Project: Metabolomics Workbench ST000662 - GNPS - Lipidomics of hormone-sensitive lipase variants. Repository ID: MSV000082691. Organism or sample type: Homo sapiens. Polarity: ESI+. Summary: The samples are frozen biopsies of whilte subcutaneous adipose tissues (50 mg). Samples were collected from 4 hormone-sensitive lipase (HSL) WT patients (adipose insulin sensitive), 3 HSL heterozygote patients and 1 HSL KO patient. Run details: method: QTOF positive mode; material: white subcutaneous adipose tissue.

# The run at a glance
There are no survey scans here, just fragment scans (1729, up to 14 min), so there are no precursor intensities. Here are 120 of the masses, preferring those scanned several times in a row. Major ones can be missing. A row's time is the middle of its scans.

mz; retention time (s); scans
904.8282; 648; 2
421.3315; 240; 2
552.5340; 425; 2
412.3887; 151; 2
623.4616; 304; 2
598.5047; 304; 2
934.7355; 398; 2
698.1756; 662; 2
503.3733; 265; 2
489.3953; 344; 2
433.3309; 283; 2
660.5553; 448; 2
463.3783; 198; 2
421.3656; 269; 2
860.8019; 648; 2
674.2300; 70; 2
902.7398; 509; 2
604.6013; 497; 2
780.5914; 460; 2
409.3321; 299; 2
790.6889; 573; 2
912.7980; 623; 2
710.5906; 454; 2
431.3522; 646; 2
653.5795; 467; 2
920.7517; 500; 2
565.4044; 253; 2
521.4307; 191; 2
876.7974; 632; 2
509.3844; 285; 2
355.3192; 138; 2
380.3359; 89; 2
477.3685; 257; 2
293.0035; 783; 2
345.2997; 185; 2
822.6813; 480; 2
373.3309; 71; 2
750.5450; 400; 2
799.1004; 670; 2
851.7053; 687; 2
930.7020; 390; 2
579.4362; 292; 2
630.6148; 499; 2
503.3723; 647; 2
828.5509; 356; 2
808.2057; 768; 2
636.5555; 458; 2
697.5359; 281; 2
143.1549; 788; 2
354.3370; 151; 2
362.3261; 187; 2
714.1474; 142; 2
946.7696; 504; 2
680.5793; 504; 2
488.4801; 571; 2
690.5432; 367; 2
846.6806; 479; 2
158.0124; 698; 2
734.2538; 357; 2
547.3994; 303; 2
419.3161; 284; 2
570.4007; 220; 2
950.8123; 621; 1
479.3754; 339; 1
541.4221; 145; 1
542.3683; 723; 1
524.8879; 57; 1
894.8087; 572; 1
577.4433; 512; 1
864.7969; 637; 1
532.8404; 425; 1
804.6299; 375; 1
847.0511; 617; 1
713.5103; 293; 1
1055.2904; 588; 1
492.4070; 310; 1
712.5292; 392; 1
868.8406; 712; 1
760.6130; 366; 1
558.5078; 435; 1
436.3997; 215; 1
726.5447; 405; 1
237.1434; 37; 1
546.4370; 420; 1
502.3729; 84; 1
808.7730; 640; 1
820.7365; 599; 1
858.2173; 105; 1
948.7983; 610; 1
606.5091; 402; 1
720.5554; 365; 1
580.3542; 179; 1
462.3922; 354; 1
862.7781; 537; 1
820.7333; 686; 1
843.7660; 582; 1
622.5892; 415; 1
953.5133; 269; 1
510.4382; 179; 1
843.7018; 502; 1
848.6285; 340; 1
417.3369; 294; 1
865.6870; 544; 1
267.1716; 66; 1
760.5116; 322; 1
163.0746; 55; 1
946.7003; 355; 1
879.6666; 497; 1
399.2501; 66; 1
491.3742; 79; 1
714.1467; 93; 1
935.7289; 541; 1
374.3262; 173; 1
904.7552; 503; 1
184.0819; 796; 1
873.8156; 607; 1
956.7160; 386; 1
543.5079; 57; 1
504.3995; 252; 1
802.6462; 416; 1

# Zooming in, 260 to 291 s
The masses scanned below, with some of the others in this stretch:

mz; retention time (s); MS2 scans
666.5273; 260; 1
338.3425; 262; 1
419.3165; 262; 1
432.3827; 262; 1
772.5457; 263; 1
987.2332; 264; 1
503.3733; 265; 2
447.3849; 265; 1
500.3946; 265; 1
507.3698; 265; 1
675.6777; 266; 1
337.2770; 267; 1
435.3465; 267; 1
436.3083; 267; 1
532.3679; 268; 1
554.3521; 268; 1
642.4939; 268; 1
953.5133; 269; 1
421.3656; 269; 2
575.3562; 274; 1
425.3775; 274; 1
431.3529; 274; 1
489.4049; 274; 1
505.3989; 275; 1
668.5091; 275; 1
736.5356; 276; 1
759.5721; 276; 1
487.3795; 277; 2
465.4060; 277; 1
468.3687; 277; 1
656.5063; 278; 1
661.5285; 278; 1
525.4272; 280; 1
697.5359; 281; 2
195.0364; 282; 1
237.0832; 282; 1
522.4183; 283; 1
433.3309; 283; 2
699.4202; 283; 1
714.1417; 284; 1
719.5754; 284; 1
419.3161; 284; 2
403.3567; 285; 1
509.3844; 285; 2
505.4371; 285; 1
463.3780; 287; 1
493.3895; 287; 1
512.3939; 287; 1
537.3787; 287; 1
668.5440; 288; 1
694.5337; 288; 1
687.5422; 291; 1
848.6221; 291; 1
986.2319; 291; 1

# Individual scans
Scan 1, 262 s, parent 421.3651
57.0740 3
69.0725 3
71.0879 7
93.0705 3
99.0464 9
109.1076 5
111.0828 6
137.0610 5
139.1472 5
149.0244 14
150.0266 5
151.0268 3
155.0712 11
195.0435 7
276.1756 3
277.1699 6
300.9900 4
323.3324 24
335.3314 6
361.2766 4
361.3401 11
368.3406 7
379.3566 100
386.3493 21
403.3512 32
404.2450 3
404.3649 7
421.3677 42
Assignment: Precursor loses C2H2O to 379.3566. Fragments with one fitting formula: 155.0712 C8H11O3+, 139.1472 C10H19+, 137.0610 C8H9O2+. No formula scored well. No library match.

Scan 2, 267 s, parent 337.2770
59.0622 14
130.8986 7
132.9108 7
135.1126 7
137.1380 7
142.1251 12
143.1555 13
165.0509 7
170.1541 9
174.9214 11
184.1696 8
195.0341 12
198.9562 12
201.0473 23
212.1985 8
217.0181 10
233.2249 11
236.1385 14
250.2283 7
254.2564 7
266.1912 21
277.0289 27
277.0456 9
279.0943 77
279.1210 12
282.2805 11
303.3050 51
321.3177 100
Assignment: Fragments with one fitting formula: 135.1126 C5H15N2O2+. No formula scored well. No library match.

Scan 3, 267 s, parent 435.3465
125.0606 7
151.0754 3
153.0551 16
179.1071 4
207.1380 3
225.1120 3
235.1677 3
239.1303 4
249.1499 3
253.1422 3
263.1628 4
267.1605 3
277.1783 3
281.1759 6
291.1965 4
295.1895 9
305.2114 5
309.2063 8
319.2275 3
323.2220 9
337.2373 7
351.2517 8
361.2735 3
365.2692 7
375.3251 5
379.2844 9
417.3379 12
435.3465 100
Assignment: Precursor loses H2O to 417.3379, C4H8 to 379.2844, C2H4O2 to 375.3251. Best ion formula, uncertain: C27H47O4+.

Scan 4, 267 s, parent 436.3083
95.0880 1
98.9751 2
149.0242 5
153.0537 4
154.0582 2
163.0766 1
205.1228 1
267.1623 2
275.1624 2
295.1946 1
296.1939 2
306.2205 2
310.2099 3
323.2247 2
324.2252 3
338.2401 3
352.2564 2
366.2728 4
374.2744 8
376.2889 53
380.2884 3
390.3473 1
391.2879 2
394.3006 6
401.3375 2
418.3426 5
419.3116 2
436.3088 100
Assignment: Precursor loses C2H2O to 394.3006, C2H4O2 to 376.2889. No formula scored well. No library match.

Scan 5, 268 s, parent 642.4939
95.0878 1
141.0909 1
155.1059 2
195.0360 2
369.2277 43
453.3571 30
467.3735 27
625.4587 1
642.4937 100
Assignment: Tentative formulas, best first: C36H68NO8+ 0.35. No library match.

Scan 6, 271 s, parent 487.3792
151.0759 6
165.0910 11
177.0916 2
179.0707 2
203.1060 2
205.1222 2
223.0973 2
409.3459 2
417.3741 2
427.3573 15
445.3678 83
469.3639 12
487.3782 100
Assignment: The ion is C31H51O4+.

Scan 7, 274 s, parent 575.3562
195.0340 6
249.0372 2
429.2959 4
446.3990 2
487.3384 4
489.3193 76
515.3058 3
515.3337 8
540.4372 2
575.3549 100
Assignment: Best ion formula, uncertain: C31H52NaO8+.

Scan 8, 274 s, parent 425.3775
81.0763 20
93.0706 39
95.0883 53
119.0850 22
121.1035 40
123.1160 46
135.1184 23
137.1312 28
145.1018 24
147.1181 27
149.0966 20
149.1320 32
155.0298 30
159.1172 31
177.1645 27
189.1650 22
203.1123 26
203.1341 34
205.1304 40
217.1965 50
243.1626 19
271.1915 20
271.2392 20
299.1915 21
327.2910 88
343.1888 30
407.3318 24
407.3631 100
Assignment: The ion is C30H49O+.

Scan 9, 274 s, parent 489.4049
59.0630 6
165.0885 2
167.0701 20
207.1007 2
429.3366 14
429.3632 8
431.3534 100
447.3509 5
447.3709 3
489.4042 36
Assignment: Tentative formulas, best first: C30H53N2O3+ 0.28. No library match.

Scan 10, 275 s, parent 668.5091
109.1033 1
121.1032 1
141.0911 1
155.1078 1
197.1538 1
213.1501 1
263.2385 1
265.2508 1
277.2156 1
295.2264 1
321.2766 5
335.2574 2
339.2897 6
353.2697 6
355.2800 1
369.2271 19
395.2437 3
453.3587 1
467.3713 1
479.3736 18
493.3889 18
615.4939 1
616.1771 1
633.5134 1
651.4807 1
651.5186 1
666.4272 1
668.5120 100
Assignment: Fragments with one fitting formula: 155.1078 C9H15O2+. Tentative formulas, best first: C38H70NO8+ 0.79. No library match.

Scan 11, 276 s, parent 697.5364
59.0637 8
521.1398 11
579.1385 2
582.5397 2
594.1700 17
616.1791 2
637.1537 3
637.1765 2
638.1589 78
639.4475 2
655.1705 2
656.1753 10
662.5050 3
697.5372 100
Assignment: Best ion formula, uncertain: C39H73N2O8+. This ion alone may not settle the call.

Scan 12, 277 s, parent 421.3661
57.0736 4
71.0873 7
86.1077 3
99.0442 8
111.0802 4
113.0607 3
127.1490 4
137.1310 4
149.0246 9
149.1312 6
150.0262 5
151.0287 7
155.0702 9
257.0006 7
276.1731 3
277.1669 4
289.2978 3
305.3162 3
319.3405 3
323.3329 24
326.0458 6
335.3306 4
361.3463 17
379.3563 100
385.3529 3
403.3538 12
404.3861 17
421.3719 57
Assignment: Precursor loses C2H2O to 379.3563, C2H4O2 to 361.3463. Tentative formulas, best first: C27H49O3+ 0.91. If right, neutral C27H48O3, [M+H]+. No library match.

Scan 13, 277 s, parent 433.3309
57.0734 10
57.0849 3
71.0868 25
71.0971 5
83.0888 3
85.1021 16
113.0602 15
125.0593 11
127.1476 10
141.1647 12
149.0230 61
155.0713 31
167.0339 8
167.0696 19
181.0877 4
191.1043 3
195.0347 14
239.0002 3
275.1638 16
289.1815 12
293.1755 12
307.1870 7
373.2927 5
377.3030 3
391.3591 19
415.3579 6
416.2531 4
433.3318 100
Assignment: Ion C27H45O4+, likely [M+H]+ of C27H44O4; structure open.
Candidates for C27H44O4 [M+H]+, with the chance of each:
  2-O-decyl 1-O-nonyl benzene-1,2-dicarboxylate, CCCCCCCCCCOC(=O)c1ccccc1C(=O)OCCCCCCCCC 0.07
  CC(CCCOC(=O)c1ccccc1C(=O)OCCC(C)CC(C)(C)C)CC(C)(C)C (in silico) 0.05
  4-O-decyl 1-O-nonyl benzene-1,4-dicarboxylate, CCCCCCCCCCOC(=O)c1ccc(C(=O)OCCCCCCCCC)cc1 0.04
  something else 0.84

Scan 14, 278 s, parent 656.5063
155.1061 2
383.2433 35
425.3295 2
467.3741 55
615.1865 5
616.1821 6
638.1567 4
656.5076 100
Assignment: Best ion formula, uncertain: C37H70NO8+.

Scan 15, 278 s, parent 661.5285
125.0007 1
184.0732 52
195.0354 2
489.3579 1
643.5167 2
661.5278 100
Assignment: SM 31:1;O2, C36H73N2O6P, [M+H]+; sphingomyelin by its class-specific fragments.

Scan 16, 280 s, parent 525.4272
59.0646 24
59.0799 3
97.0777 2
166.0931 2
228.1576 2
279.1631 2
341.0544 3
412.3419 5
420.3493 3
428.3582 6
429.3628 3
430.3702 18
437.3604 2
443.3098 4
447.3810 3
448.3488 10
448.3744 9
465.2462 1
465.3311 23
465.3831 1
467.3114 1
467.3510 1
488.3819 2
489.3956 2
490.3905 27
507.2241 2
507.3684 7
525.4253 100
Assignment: Precursor loses H2O + NH3 to 490.3905, C6H6 to 447.3810. No formula scored well. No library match.

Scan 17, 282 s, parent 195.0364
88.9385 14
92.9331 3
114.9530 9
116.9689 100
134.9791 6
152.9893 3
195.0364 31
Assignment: Reads as inorganic or metal-containing ion.

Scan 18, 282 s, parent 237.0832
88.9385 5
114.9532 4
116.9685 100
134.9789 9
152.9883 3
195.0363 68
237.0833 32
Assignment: Reads as inorganic or metal-containing ion.

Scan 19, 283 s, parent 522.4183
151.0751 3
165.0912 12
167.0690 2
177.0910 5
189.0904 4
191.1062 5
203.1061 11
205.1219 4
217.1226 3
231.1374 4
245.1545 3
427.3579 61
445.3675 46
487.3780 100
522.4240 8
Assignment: Ion C31H56NO5+, likely [M+NH4]+ of C31H52O5; structure open. Likely class: Prenol lipids.

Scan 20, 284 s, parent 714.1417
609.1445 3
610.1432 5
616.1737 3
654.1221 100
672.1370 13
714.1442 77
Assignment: Precursor loses C2H2O to 672.1370, C2H4O2 to 654.1221. No formula scored well. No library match.

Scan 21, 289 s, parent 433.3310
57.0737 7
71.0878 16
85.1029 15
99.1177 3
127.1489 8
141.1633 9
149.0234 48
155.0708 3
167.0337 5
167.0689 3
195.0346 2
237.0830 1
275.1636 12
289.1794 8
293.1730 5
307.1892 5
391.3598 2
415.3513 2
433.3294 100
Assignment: Ion C27H45O4+, likely [M+H]+ of C27H44O4; structure open. Likely class: Benzene and substituted derivatives.

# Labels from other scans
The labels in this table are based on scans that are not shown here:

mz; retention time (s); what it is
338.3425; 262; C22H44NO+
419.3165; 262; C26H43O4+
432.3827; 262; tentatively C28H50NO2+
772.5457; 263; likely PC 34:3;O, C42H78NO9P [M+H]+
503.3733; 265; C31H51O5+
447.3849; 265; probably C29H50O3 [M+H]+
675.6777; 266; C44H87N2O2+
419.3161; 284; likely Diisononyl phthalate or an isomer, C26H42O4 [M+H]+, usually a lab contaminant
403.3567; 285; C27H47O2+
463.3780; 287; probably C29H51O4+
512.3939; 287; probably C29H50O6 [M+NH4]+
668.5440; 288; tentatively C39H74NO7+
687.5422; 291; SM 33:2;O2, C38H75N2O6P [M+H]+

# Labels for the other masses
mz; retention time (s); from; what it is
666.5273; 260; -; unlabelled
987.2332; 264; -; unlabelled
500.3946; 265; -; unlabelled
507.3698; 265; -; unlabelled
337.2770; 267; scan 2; unlabelled
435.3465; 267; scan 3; tentatively C27H47O4+
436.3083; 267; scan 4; unlabelled
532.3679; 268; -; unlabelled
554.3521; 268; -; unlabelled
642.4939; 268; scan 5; unlabelled
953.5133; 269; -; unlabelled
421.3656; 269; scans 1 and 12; unlabelled
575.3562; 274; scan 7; tentatively C31H52NaO8+
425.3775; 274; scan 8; probably C30H49O+
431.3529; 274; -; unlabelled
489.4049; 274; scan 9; unlabelled
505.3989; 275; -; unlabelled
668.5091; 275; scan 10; unlabelled
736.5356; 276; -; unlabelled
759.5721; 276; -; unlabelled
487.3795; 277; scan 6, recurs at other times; C31H51O4+ (perhaps background, or a peak's tail)
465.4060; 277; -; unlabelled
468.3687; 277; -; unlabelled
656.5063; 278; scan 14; tentatively C37H70NO8+
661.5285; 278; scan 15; SM 31:1;O2, C36H73N2O6P [M+H]+
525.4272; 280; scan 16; unlabelled
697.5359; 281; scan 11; tentatively C39H73N2O8+
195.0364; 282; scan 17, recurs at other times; probably an inorganic or metal-containing ion (perhaps background, or a peak's tail)
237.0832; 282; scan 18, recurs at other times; probably an inorganic or metal-containing ion (perhaps background, or a peak's tail)
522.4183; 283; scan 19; probably C31H52O5 [M+NH4]+
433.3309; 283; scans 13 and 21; probably C27H44O4 [M+H]+
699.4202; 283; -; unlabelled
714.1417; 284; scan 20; unlabelled
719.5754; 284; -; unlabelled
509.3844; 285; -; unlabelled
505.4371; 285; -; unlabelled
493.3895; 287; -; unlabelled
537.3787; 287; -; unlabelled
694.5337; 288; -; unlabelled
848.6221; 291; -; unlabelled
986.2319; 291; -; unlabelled